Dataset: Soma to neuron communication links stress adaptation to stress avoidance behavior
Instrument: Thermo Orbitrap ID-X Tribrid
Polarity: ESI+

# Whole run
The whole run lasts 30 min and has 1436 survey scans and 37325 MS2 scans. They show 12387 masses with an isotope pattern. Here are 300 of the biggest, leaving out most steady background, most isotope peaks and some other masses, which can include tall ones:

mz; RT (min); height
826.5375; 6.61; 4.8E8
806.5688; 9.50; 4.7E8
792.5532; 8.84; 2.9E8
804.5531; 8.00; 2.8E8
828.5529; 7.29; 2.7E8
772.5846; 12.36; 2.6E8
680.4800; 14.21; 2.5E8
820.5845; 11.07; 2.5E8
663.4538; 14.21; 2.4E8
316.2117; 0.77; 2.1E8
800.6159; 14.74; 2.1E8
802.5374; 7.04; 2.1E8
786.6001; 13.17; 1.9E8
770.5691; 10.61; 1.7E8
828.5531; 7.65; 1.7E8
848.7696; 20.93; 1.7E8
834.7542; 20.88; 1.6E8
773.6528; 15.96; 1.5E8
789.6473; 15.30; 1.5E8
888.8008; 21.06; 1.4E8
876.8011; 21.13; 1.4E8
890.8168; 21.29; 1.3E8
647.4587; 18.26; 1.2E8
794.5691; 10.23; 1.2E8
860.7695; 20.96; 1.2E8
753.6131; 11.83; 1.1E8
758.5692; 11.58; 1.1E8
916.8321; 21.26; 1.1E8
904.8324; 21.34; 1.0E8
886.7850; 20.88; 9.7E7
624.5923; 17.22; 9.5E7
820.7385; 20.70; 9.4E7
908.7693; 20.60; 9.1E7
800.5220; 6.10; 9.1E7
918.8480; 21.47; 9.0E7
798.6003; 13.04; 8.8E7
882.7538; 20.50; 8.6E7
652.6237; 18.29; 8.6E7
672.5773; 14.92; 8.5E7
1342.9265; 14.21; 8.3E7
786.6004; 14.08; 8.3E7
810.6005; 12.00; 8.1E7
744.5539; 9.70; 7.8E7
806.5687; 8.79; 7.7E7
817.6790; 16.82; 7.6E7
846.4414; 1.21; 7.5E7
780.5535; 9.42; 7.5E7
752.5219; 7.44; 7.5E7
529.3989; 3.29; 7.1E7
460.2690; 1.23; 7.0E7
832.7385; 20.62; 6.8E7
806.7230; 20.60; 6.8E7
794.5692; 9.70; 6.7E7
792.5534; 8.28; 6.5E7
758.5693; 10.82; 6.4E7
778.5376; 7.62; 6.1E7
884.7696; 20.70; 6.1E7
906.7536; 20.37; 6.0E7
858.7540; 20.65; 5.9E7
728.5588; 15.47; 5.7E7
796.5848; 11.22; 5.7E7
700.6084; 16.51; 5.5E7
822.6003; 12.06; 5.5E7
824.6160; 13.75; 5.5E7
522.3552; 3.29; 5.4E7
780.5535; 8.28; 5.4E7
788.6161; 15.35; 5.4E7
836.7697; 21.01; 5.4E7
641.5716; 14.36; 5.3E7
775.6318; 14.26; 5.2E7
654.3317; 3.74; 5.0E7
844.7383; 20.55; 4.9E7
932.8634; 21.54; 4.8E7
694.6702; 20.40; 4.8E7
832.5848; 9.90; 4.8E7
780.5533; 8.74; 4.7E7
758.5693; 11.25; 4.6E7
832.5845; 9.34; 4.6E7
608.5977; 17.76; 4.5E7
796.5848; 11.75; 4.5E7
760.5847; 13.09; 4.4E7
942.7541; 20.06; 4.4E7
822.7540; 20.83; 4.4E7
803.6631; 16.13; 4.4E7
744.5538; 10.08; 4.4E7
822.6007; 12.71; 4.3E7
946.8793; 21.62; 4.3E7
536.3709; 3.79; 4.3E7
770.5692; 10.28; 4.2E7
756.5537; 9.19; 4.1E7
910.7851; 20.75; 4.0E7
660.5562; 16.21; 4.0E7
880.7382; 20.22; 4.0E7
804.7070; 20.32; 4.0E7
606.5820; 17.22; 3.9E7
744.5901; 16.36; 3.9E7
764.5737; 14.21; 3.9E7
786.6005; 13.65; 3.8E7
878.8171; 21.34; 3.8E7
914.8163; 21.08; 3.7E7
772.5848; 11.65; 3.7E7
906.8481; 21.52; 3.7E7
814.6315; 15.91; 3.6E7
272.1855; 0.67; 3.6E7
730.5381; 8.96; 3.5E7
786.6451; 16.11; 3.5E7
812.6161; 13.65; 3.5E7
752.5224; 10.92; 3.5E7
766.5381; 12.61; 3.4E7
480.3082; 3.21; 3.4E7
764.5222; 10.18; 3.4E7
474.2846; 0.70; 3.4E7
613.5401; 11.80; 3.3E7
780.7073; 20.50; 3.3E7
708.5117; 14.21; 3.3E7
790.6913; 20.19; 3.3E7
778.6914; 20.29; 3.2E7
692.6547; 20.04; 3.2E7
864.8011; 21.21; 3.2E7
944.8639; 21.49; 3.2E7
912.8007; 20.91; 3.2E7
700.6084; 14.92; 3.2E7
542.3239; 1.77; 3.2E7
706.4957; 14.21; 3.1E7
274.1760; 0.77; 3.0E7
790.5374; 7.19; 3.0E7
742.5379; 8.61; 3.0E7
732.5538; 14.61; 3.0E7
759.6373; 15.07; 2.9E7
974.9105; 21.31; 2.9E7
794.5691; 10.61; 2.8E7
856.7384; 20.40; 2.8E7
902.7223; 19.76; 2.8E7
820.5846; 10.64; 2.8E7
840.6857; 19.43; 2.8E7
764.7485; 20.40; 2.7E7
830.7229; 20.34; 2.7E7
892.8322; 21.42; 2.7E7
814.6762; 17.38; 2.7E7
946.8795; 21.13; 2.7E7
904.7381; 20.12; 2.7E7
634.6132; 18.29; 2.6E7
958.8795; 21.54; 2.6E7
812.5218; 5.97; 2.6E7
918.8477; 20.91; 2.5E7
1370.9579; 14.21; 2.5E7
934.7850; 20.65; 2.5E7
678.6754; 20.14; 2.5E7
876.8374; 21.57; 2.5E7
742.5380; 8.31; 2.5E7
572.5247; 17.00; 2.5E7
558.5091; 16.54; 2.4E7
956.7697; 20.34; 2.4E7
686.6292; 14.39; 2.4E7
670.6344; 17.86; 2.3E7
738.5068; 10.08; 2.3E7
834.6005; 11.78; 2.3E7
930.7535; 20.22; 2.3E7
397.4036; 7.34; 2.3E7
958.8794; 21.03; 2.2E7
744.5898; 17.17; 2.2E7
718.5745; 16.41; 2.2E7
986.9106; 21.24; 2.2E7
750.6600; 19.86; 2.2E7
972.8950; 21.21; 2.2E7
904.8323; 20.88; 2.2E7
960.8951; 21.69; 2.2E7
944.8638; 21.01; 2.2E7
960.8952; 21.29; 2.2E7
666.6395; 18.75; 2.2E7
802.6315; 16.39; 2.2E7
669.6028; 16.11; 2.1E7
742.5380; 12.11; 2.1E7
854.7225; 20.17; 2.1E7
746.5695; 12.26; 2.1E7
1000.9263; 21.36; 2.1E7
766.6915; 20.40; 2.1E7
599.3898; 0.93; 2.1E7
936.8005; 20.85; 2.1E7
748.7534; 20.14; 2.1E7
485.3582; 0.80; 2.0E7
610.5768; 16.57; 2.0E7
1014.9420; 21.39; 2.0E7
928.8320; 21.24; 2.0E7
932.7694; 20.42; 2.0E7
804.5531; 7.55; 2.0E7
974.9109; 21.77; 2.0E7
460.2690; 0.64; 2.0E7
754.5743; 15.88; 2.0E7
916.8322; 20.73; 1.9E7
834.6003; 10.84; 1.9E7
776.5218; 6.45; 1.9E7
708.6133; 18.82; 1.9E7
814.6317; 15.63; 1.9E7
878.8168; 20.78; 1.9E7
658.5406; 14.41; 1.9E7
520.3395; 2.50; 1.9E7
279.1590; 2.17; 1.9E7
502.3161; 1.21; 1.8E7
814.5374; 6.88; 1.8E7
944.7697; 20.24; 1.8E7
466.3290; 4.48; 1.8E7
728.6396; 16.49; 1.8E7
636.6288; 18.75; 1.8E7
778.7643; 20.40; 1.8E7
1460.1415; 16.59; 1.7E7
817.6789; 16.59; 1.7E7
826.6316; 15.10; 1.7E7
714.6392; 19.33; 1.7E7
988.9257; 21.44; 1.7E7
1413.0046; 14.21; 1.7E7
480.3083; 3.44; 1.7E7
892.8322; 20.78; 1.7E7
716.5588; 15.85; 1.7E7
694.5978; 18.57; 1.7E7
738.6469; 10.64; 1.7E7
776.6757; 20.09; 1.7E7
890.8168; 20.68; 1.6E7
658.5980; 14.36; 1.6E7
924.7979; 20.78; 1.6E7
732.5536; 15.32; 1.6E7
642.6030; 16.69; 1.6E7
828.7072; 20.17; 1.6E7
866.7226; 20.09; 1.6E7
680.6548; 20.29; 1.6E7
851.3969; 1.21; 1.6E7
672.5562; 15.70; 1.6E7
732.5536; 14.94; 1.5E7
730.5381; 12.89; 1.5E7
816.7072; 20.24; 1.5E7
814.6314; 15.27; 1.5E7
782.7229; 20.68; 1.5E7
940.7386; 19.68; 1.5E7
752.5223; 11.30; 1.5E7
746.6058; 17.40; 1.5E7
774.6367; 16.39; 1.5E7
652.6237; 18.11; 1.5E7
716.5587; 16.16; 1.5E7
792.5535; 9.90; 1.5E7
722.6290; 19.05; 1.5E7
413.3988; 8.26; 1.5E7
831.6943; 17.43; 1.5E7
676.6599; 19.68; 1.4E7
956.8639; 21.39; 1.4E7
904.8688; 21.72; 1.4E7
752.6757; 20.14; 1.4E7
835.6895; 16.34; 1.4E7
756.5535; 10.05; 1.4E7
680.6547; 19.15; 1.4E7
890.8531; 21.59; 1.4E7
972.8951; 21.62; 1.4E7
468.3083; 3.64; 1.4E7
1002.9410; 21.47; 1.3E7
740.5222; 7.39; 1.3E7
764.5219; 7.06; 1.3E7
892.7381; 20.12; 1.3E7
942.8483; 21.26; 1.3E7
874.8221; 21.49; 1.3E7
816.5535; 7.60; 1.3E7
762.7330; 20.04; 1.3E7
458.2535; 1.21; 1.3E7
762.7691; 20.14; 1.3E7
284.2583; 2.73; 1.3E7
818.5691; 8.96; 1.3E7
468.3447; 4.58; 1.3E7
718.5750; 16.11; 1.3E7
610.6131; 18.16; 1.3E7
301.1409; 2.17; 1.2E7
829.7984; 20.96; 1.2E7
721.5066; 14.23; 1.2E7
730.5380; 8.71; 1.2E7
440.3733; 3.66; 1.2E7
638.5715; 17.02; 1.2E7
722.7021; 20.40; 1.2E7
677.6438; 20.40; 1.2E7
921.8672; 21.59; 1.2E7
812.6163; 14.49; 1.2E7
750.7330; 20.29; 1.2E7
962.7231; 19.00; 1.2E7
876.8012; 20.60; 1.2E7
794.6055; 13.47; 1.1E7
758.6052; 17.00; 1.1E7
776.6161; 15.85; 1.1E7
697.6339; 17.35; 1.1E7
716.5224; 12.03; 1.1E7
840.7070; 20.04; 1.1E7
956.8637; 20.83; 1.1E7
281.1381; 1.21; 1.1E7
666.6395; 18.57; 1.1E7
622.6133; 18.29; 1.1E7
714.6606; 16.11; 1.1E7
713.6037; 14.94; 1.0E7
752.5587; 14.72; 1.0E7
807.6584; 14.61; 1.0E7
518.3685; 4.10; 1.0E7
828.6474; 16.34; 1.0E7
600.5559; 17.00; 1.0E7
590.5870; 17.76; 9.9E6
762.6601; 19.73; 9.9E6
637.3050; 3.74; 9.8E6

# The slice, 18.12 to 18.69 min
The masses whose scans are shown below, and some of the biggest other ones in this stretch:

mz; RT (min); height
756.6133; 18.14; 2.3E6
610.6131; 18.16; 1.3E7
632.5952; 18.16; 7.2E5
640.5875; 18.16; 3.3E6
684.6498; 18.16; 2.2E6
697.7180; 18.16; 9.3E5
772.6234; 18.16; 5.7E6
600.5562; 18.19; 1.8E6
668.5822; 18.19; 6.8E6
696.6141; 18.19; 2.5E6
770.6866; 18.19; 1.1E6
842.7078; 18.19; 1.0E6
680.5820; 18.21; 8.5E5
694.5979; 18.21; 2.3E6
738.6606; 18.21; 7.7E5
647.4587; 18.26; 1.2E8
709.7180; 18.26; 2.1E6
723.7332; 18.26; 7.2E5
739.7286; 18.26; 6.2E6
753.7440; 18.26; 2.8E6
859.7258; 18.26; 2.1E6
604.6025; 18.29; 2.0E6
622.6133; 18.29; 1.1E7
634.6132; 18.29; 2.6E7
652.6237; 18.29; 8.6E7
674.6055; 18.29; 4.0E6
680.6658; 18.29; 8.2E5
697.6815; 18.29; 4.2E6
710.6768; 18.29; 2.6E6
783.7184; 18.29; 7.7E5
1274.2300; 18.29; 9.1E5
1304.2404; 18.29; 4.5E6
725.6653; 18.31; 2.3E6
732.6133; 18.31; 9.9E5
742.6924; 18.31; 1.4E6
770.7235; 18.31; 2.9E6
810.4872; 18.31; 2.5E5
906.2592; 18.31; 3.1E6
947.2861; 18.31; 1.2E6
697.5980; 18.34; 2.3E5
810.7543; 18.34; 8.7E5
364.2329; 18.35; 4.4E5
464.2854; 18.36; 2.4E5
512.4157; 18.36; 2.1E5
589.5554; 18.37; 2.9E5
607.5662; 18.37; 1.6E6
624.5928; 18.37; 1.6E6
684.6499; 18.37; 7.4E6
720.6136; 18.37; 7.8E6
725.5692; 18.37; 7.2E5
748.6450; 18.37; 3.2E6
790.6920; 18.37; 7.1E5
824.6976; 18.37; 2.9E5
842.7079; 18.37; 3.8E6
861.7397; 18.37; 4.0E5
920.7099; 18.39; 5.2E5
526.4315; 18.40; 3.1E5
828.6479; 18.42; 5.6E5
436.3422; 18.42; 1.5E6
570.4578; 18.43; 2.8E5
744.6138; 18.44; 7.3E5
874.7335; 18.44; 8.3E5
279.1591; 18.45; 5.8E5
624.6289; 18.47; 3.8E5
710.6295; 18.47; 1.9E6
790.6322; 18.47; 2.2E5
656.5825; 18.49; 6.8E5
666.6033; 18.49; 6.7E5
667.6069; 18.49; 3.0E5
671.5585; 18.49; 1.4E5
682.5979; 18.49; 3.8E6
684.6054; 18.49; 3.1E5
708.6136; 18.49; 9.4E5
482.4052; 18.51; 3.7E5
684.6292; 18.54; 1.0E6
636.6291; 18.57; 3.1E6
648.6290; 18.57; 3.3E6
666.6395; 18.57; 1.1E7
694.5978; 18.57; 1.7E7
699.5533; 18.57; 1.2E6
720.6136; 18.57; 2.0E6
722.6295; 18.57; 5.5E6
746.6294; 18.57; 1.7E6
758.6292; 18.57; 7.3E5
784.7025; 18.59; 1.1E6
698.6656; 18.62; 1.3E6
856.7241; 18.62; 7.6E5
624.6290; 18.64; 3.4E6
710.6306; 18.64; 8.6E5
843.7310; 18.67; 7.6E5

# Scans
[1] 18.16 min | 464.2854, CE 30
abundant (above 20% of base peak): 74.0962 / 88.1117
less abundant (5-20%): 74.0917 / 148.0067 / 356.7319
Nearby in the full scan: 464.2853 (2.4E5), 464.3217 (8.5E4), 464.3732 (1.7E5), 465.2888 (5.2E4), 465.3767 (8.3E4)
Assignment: Best ion formula, uncertain: C22H42NO9+. Another ion of the same compound would help confirm this. The spectrum may be mixed.
Fragment ions:
- 88.1117: C5H14N+
- 74.0962: C4H12N+

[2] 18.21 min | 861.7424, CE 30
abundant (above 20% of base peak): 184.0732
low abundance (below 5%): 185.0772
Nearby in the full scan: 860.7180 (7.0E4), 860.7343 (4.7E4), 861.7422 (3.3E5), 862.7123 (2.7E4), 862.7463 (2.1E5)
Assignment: Tentatively the lipid PC O-41:1 (C49H98NO7P, [M+NH4]+).
Fragment ions:
- 184.0732: C5H15NO4P+

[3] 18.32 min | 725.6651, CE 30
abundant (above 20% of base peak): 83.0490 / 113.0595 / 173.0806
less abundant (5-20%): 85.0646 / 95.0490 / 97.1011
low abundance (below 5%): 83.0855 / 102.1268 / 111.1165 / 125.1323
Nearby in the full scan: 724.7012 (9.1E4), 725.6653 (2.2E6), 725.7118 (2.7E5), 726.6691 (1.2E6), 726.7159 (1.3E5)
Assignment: Best formula C45H88O6 as [M+H]+; not identified further.
Fragment ions:
- 173.0806: C8H13O4+
- 113.0595: C6H9O2+
- 97.1011: C7H13+
- 95.0490: C6H7O+
- 85.0646: C5H9O+
- 83.0490: C5H7O+

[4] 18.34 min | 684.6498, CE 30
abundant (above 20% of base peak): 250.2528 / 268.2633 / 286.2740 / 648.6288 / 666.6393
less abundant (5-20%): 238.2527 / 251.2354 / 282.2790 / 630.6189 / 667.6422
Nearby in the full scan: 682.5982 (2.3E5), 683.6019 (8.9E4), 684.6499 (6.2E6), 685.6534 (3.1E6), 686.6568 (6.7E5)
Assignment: C42H86NO5+; most likely C42H85NO5 as [M+H]+. No structure assigned. Likely class: Sphingolipids.
Fragment ions:
- 666.6393: C42H84NO4+ (loss of H2O)
- 648.6288: C42H82NO3+ (loss of 2 H2O)
- 630.6189: C42H80NO2+ (loss of 3 H2O)
- 286.2740: C17H36NO2+
- 282.2790: C18H36NO+
- 268.2633: C17H34NO+
- 250.2528: C17H32N+
- 238.2527: C16H32N+

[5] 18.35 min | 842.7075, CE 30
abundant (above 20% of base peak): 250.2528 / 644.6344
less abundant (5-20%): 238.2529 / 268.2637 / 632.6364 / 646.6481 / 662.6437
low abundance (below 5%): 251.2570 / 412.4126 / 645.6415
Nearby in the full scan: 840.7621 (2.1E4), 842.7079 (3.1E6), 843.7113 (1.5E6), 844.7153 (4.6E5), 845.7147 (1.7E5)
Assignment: Lipid HexCer 43:1;O3 (C49H95NO9, [M+H]+); chains and positions are not fixed.
Fragment ions:
- 662.6437: C43H84NO3+
- 646.6481: C43H84NO2+
- 644.6344: C43H82NO2+
- 268.2637: C17H34NO+
- 250.2528: C17H32N+
- 238.2529: C16H32N+

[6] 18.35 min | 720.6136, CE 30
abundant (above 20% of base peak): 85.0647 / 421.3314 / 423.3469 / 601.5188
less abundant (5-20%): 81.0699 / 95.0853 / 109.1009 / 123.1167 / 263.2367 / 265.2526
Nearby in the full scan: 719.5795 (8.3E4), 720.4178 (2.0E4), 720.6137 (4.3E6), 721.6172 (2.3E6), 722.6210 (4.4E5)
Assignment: Best ion formula, uncertain: C44H82NO6+.
Fragment ions:
- 601.5188: C39H69O4+
- 423.3469: C26H47O4+
- 421.3314: C26H45O4+
- 265.2526: C18H33O+
- 263.2367: C18H31O+
- 123.1167: C9H15+
- 109.1009: C8H13+
- 95.0853: C7H11+
- 85.0647: C5H9O+
- 81.0699: C6H9+

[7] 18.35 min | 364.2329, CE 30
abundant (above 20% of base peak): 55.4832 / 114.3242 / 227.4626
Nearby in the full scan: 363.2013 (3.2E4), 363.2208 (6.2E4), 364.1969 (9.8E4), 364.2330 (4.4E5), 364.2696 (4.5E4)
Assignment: Best ion formula, uncertain: C17H34NO7+. Another ion of the same compound would help confirm this. Some main peaks are unassigned, so the spectrum may be mixed.

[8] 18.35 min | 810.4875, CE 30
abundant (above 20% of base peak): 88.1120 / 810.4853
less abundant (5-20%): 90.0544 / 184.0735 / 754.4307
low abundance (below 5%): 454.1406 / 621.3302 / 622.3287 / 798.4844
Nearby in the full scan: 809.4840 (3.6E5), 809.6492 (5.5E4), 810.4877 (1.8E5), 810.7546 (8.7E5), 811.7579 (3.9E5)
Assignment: Low-mass fragments fit 90.0544 C3H8NO2+, 88.1120 C5H14N+. No formula scored well. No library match. The spectrum may be mixed.

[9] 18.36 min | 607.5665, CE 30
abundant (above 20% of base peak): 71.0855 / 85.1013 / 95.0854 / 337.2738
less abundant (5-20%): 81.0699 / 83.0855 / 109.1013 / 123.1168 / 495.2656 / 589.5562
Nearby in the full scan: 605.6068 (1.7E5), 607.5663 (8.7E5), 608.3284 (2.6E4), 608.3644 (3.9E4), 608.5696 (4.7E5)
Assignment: The ion is C39H75O4+. Likely class: Glycerolipids.
Fragment ions:
- 337.2738: C21H37O3+
- 123.1168: C9H15+
- 109.1013: C8H13+
- 95.0854: C7H11+
- 85.1013: C6H13+
- 83.0855: C6H11+
- 81.0699: C6H9+
- 71.0855: C5H11+

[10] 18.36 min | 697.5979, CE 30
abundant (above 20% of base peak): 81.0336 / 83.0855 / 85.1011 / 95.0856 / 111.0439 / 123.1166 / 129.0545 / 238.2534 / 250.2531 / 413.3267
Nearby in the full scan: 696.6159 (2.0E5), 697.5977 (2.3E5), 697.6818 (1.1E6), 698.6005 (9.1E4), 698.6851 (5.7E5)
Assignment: C42H81O7+; most likely C42H80O7 as [M+H]+. No structure assigned.
Fragment ions:
- 129.0545: C6H9O3+
- 123.1166: C9H15+
- 111.0439: C6H7O2+
- 95.0856: C7H11+
- 85.1011: C6H13+
- 83.0855: C6H11+
- 81.0336: C5H5O+
Possible structures for C42H80O7 [M+H]+ (probability):
- CCCCCCCCCCCCCCCCCC(=O)OC(CO)C1OCC(O)C1OC(=O)CCCCCCCCCCCCCCCCC, p=11%
- CC(C)CCCCCCCCCCCCCCC(=O)OCC(OC(=O)CCCCCCCCCCCCCCC(C)C)C1OCC(O)C1O, p=10%
- CCCCCCCCCCCCCCCCCC(=O)OCC(OC(=O)CCCCCCCCCCCCCCCCC)C1OCC(O)C1O, p=9%
- CCCCCCCCCCCCCCCCCC(=O)OCC1OCC(O)C(OC(=O)CCCCCCCCCCCCCCCCC)C1O, p=5%
- other, p=65%

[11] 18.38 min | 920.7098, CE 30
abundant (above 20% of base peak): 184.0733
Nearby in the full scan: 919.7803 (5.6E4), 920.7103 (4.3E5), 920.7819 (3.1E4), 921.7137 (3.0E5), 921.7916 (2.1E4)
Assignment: C54H99NO8P+; most likely C54H98NO8P as [M+H]+. No structure assigned. Likely class: Glycerophospholipids.
Fragment ions:
- 184.0733: C5H15NO4P+

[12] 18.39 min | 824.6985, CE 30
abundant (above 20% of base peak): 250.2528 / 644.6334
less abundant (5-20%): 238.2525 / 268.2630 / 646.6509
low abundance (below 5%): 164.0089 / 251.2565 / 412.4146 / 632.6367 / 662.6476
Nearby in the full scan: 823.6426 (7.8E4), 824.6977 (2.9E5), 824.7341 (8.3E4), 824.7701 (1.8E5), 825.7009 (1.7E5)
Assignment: Lipid HexCer 43:2;O2 (C49H93NO8, [M+H]+); chains and positions are not fixed.
Fragment ions:
- 644.6334: C43H82NO2+
- 268.2630: C17H34NO+
- 250.2528: C17H32N+
- 238.2525: C16H32N+

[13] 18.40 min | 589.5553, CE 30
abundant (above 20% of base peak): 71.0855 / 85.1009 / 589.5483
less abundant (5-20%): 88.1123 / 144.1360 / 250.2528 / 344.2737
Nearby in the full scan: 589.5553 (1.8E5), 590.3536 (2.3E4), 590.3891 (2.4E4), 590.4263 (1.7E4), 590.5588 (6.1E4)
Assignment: The ion is C39H73O3+. Another ion of the same compound would help confirm this.
Fragment ions:
- 589.5483: precursor
- 85.1009: C6H13+
- 71.0855: C5H11+

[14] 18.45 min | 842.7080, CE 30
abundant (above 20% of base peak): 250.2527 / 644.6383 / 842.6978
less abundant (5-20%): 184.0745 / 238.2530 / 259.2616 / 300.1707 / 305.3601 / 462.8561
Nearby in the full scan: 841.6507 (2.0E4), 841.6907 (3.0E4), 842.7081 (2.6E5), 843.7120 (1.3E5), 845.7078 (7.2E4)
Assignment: Lipid HexCer 43:1;O3 (C49H95NO9, [M+H]+); chains and positions are not fixed.
Fragment ions:
- 842.6978: precursor
- 300.1707: C19H24O3+•
- 250.2527: C17H32N+
- 238.2530: C16H32N+

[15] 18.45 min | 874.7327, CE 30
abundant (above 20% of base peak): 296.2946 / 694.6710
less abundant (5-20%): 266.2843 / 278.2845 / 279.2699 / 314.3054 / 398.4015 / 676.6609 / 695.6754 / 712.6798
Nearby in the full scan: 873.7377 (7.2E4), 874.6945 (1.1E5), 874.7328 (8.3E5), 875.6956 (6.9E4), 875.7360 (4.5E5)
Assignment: C50H100NO10+; most likely C50H99NO10 as [M+H]+. No structure assigned. Likely class: Sphingolipids.
Fragment ions:
- 712.6798: C44H90NO5+
- 694.6710: C44H88NO4+
- 676.6609: C44H86NO3+
- 314.3054: C19H40NO2+
- 296.2946: C19H38NO+
- 278.2845: C19H36N+
- 266.2843: C18H36N+

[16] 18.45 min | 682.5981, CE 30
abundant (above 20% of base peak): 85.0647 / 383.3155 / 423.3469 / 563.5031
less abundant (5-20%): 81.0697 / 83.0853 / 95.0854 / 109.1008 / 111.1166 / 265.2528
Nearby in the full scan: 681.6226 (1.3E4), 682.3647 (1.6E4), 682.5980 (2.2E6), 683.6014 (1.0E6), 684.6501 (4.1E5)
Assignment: C41H80NO6+; most likely C41H76O6 as [M+NH4]+. No structure assigned. Likely class: Glycerolipids.
Fragment ions:
- 563.5031: C36H67O4+
- 423.3469: C26H47O4+
- 383.3155: C23H43O4+
- 265.2528: C18H33O+
- 111.1166: C8H15+
- 109.1008: C8H13+
- 95.0854: C7H11+
- 85.0647: C5H9O+
- 83.0853: C6H11+
- 81.0697: C6H9+

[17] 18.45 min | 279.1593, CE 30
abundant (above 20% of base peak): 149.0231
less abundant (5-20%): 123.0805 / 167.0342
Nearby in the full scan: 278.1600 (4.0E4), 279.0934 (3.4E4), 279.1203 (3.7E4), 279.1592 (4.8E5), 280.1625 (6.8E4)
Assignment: The ion is C16H23O4+. Likely class: Benzene and substituted derivatives.
Fragment ions:
- 167.0342: C8H7O4+
- 149.0231: C8H5O3+
- 123.0805: C8H11O+
Possible structures for C16H22O4 [M+H]+ (probability):
- Diisobutyl phthalate, CC(C)COC(=O)c1ccccc1C(=O)OCC(C)C, p=26%
- Octyl hydrogen phthalate, CCCCCCCCOC(=O)c1ccccc1C(=O)O, p=6%
- Dibutyl phthalate, CCCCOC(=O)c1ccccc1C(=O)OCCCC, p=4%
- other, p=64%

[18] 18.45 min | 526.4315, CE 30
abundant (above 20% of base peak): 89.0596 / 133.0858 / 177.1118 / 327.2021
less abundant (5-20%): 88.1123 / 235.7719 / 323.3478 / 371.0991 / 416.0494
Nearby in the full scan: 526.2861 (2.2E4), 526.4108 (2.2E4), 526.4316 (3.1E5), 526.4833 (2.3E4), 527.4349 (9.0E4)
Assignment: C27H60NO8+; most likely C27H56O8 as [M+NH4]+. No structure assigned.
Possible structures for C27H56O8 [M+NH4]+ (probability):
- CCCCCCCCCCCCCOCCOCCOCCOCCOCCOCCOCCO, p=19%
- CCCCCCCCCCCC(C)OCCOCCOCCOCCOCCOCCOCCO (in silico), p=10%
- other, p=71%

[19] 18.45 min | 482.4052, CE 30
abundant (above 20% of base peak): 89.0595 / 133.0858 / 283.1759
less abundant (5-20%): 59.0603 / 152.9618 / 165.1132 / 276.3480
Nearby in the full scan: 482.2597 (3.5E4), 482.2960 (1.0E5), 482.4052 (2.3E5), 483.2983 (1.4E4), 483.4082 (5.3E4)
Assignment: C25H56NO7+; most likely C25H52O7 as [M+NH4]+. No structure assigned. Likely class: Organooxygen compounds.
Possible structures for C25H52O7 [M+NH4]+ (probability):
- CCCCCCCCCCCCCOCCOCCOCCOCCOCCOCCO, p=28%
- CCCCCCCCCCCC(C)OCCOCCOCCOCCOCCOCCO (in silico), p=6%
- other, p=66%

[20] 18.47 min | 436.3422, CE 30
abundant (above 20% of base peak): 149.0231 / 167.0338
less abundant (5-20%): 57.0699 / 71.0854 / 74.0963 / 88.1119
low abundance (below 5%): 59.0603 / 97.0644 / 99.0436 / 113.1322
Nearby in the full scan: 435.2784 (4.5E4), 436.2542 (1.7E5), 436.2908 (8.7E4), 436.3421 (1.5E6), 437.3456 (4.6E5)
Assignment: C26H46NO4+; most likely C26H42O4 as [M+NH4]+. No structure assigned. Likely class: Benzene and substituted derivatives.
Fragment ions:
- 167.0338: C8H7O4+
- 149.0231: C8H5O3+
- 71.0854: C5H11+
- 57.0699: C4H9+

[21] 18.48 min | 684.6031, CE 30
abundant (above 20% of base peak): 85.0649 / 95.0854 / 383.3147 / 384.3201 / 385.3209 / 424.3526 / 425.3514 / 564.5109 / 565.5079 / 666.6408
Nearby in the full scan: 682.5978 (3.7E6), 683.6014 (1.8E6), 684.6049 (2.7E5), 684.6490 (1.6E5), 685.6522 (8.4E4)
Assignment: Low-mass fragments fit 95.0854 C7H11+, 85.0649 C5H9O+. No formula scored well. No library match.

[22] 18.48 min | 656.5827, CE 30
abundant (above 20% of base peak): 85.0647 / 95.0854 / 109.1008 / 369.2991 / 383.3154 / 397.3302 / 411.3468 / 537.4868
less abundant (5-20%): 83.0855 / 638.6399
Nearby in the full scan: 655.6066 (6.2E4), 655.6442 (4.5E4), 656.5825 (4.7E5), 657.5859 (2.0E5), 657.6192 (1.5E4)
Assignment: The ion is C39H78NO6+. Likely class: Glycerolipids.
Fragment ions:
- 537.4868: C34H65O4+
- 411.3468: C25H47O4+
- 397.3302: C24H45O4+
- 383.3154: C23H43O4+
- 369.2991: C22H41O4+
- 109.1008: C8H13+
- 95.0854: C7H11+
- 85.0647: C5H9O+
- 83.0855: C6H11+

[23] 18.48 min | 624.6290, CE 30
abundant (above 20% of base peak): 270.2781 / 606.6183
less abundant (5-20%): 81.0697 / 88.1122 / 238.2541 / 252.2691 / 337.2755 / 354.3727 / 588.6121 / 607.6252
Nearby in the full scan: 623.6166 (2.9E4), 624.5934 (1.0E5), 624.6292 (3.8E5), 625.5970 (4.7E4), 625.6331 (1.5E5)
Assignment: C40H82NO3+; most likely C40H81NO3 as [M+H]+. No structure assigned. Likely class: Sphingolipids.
Fragment ions:
- 606.6183: C40H80NO2+ (loss of H2O)
- 354.3727: C23H48NO+
- 270.2781: C17H36NO+
- 252.2691: C17H34N+
- 88.1122: C5H14N+
- 81.0697: C6H9+

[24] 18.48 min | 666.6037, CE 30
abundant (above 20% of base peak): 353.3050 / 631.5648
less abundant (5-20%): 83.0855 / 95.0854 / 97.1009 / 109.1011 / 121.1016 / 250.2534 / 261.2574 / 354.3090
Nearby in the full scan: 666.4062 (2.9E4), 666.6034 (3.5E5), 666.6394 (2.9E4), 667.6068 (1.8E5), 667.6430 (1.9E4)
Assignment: Level 3: DG 19:1_19:1 | C41H76O5 | [M+NH4]+.
Fragment ions:
- 631.5648: C41H75O4+ (loss of H2O + NH3)
- 353.3050: C22H41O3+
- 261.2574: C19H33+
- 250.2534: C17H32N+
- 121.1016: C9H13+
- 109.1011: C8H13+
- 97.1009: C7H13+
- 95.0854: C7H11+
- 83.0855: C6H11+

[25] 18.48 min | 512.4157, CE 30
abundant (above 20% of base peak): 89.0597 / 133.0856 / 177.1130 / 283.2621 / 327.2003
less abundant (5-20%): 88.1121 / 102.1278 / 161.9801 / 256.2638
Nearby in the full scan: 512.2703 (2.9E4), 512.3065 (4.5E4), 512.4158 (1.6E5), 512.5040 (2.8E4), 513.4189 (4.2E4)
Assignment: C26H58NO8+; most likely C26H54O8 as [M+NH4]+. No structure assigned. Likely class: Organooxygen compounds.
Fragment ions:
- 327.2003: C14H31O8+
- 256.2638: C16H34NO+
- 133.0856: C6H13O3+
- 89.0597: C4H9O2+

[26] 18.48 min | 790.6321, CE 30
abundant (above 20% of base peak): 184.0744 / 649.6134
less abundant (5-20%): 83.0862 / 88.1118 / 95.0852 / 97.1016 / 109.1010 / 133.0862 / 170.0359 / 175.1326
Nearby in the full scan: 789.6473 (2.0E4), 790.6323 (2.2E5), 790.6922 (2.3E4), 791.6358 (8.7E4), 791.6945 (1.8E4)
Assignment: The ion is C44H89NO8P+. Likely class: Glycerophospholipids.
Fragment ions:
- 649.6134: C42H81O4+
- 175.1326: C9H19O3+
- 109.1010: C8H13+
- 97.1016: C7H13+
- 95.0852: C7H11+
- 88.1118: C5H14N+
- 83.0862: C6H11+

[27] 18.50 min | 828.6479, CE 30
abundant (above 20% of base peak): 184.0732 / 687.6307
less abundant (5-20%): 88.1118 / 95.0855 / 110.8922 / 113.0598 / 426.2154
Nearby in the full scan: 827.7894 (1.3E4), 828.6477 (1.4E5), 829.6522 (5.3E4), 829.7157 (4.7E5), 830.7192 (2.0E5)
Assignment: The ion is C47H91NO8P+. Likely class: Glycerophospholipids.
Fragment ions:
- 184.0732: C5H15NO4P+
- 113.0598: C6H9O2+
- 95.0855: C7H11+
- 88.1118: C5H14N+

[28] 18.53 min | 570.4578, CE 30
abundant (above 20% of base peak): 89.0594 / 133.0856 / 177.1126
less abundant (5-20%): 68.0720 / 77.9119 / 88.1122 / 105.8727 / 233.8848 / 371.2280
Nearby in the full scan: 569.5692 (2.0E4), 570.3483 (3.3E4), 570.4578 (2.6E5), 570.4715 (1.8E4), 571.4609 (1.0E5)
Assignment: C29H64NO9+; most likely C29H60O9 as [M+NH4]+. No structure assigned.
Fragment ions:
- 177.1126: C8H17O4+
- 133.0856: C6H13O3+
- 89.0594: C4H9O2+
Possible structures for C29H60O9 [M+NH4]+ (probability):
- CCCCCCCCCCCC(C)OCCOCCOCCOCCOCCOCCOCCOCCO, p=26%
- CCCCCCCCCCCCCOCCOCCOCCOCCOCCOCCOCCOCCO, p=14%
- CCCCCCCCCCC(CC)OCCOCCOCCOCCOCCOCCOCCOCCO (in silico), p=4%
- CCCCCCC(CCCCCC)OCCOCCOCCOCCOCCOCCOCCOCCO (in silico), p=3%
- other, p=53%

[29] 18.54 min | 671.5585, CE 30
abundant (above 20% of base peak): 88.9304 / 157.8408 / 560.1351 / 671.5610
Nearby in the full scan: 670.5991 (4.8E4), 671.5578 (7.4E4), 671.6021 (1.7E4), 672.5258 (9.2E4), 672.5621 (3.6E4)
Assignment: Comes out with scan 24, and together they fit one molecule, C41H76O5, as [M+NH4]+ there and [M+Na]+ here. So this ion is probably C41H76NaO5+.

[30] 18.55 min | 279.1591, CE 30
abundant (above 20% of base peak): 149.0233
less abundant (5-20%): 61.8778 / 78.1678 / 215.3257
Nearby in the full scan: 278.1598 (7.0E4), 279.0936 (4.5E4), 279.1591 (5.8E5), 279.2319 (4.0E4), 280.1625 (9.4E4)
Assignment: The ion is C16H23O4+. This scan alone may not settle the call.
Fragment ions:
- 149.0233: C8H5O3+
Possible structures for C16H22O4 [M+H]+ (probability):
- Dibutyl phthalate, CCCCOC(=O)c1ccccc1C(=O)OCCCC, p=23%
- Diisobutyl phthalate, CC(C)COC(=O)c1ccccc1C(=O)OCC(C)C, p=5%
- Octyl hydrogen phthalate, CCCCCCCCOC(=O)c1ccccc1C(=O)O, p=4%
- other, p=68%

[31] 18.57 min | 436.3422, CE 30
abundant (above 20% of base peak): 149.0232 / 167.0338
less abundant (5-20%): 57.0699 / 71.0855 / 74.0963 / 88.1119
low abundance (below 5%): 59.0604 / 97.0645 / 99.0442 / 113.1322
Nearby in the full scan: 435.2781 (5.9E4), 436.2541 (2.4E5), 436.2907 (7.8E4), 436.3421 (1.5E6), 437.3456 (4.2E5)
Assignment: C26H46NO4+; most likely C26H42O4 as [M+NH4]+. No structure assigned. Likely class: Benzene and substituted derivatives.
Fragment ions:
- 167.0338: C8H7O4+
- 149.0232: C8H5O3+
- 71.0855: C5H11+
- 57.0699: C4H9+

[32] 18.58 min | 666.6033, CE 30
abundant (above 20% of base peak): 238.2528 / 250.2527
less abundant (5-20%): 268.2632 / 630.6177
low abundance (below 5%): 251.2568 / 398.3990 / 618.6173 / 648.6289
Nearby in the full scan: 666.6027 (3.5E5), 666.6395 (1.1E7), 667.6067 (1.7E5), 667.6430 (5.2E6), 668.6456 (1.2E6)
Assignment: Best ion formula, uncertain: C41H80NO5+. The spectrum may be mixed.
Fragment ions:
- 268.2632: C17H34NO+
- 250.2527: C17H32N+
- 238.2528: C16H32N+
Possible structures for C41H79NO5 [M+H]+ (probability):
- CCCCCCCCCCCCC=CC(O)C(CO)NC(=O)CCCCCCCCCCCOC(=O)CCCCCCCCCCC (in silico), p=7%
- CCCCCCCCCCCCC=CC(O)C(CO)NC(=O)CCCCCCCCCCCCCOC(=O)CCCCCCCCC (in silico), p=3%
- other, p=90%

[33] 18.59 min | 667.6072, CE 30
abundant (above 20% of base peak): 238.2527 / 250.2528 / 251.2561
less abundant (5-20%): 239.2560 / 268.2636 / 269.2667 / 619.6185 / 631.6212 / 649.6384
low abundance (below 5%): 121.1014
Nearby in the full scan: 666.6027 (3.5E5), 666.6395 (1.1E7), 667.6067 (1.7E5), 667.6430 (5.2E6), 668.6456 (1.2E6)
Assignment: Best ion formula, uncertain: C41H80NO5+. What was isolated is the M+1 isotope of that ion. The spectrum may be mixed.

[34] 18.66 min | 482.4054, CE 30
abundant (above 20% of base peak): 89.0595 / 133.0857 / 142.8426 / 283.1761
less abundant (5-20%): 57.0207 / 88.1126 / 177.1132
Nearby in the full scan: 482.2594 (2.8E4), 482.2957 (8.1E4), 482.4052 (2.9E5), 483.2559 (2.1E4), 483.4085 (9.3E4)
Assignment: C25H56NO7+; most likely C25H52O7 as [M+NH4]+. No structure assigned. Likely class: Organooxygen compounds.
Possible structures for C25H52O7 [M+NH4]+ (probability):
- CCCCCCCCCCCCCOCCOCCOCCOCCOCCOCCO, p=28%
- CCCCCCCCCCCC(C)OCCOCCOCCOCCOCCOCCO (in silico), p=6%
- other, p=66%

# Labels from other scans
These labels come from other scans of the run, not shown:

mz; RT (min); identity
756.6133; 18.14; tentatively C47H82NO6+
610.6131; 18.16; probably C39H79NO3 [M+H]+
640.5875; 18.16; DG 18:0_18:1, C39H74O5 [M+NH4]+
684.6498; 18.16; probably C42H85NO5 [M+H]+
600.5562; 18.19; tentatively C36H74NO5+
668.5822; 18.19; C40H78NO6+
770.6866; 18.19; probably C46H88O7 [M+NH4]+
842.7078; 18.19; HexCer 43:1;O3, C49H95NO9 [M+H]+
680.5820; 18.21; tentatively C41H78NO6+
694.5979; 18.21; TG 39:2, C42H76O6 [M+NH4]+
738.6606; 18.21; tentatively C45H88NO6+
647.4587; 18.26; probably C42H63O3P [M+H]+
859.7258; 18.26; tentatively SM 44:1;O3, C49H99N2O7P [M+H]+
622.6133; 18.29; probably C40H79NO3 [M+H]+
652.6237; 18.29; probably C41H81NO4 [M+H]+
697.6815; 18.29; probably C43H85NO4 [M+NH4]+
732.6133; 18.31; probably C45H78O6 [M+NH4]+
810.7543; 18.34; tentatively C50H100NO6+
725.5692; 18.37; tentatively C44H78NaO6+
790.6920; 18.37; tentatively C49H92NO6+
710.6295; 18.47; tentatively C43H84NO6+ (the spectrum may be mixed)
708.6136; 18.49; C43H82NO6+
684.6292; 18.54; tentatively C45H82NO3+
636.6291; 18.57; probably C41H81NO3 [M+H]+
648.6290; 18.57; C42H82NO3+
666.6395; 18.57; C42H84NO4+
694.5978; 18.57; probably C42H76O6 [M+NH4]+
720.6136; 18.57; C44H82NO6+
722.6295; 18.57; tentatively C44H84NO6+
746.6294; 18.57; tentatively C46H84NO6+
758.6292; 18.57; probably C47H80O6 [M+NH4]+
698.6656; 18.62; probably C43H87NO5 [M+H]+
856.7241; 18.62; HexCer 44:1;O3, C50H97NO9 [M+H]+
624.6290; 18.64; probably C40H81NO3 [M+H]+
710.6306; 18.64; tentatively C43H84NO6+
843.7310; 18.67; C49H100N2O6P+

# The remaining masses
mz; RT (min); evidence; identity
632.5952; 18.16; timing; probably [M+Na]+ of the molecule that gives 610.6131 (C39H79NO3)
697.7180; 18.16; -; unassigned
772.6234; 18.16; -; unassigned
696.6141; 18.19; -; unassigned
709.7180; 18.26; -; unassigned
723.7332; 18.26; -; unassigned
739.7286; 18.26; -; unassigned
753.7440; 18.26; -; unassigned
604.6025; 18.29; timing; probably [M+H-H2O]+ of the molecule that gives 622.6133 (C40H79NO3)
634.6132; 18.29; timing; probably [M+H-H2O]+ of the molecule that gives 652.6237 (C41H81NO4)
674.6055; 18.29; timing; probably [M+Na]+ of the molecule that gives 652.6237 (C41H81NO4)
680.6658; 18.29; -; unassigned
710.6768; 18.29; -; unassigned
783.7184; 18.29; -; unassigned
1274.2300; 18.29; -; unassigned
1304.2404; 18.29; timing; probably [2M+H]+ of the molecule that gives 652.6237 (C41H81NO4)
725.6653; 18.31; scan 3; probably C45H88O6 [M+H]+
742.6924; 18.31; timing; probably [M+NH4]+ of the molecule that gives 725.6653 (C45H88O6)
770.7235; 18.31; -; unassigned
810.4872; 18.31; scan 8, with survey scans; probably an isotope peak of 809.4838
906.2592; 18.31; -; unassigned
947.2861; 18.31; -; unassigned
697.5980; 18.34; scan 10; probably C42H80O7 [M+H]+
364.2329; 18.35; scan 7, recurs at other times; tentatively C17H34NO7+ (the spectrum may be mixed) (perhaps background, or a peak's tail)
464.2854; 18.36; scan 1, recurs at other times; tentatively C22H42NO9+ (the spectrum may be mixed) (perhaps background, or a peak's tail)
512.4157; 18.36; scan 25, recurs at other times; probably C26H54O8 [M+NH4]+ (perhaps background, or a peak's tail)
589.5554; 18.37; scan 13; probably C39H73O3+
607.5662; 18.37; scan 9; C39H75O4+
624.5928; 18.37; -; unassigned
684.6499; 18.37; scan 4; probably C42H85NO5 [M+H]+
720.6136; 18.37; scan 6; tentatively C44H82NO6+
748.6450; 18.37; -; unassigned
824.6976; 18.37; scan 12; HexCer 43:2;O2, C49H93NO8 [M+H]+
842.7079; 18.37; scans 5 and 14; HexCer 43:1;O3, C49H95NO9 [M+H]+
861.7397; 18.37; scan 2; tentatively PC O-41:1, C49H98NO7P [M+NH4]+
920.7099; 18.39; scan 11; probably C54H98NO8P [M+H]+
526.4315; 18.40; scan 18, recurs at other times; probably C27H56O8 [M+NH4]+ (perhaps background, or a peak's tail)
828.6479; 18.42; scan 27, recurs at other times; C47H91NO8P+ (perhaps background, or a peak's tail)
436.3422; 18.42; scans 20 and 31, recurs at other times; probably C26H42O4 [M+NH4]+ (perhaps background, or a peak's tail)
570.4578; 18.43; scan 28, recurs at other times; probably C29H60O9 [M+NH4]+ (perhaps background, or a peak's tail)
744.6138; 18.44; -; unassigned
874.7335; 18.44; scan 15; probably C50H99NO10 [M+H]+
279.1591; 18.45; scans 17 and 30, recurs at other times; C16H23O4+ (perhaps background, or a peak's tail)
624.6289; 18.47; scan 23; probably C40H81NO3 [M+H]+
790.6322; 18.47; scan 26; C44H89NO8P+
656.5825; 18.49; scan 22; C39H78NO6+
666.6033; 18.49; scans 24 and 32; DG 19:1_19:1, C41H76O5 [M+NH4]+
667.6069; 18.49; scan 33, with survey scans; probably an isotope peak of 666.6033
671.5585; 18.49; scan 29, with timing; probably [M+Na]+ of the molecule that gives 666.6033 (DG 19:1_19:1)
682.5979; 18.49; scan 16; probably C41H76O6 [M+NH4]+
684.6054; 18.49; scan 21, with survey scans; probably an isotope peak of 682.5979
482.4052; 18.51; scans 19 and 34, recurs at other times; probably C25H52O7 [M+NH4]+ (perhaps background, or a peak's tail)
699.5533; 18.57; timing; probably [M+Na]+ of the molecule that gives 694.5978 (C42H76O6)
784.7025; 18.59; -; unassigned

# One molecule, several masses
- At 18.16 min, 2 masses probably come from one molecule, C39H79NO3: 610.6131 [M+H]+ and 632.5952 [M+Na]+.
- At 18.29 min, 4 masses probably come from one molecule, C41H81NO4: 652.6237 [M+H]+, 674.6055 [M+Na]+, 634.6132 [M+H-H2O]+ and 1304.2404 [2M+H]+.
- At 18.29 min, 2 masses probably come from one molecule, C40H79NO3: 622.6133 [M+H]+ and 604.6025 [M+H-H2O]+.
- At 18.31 min, 2 masses probably come from one molecule, C45H88O6: 725.6653 [M+H]+ and 742.6924 [M+NH4]+.
- At 18.49 min, 2 masses probably come from one molecule, DG 19:1_19:1 (C41H76O5): 666.6033 [M+NH4]+ and 671.5585 [M+Na]+.
- At 18.57 min, 2 masses probably come from one molecule, C42H76O6: 694.5978 [M+NH4]+ and 699.5533 [M+Na]+.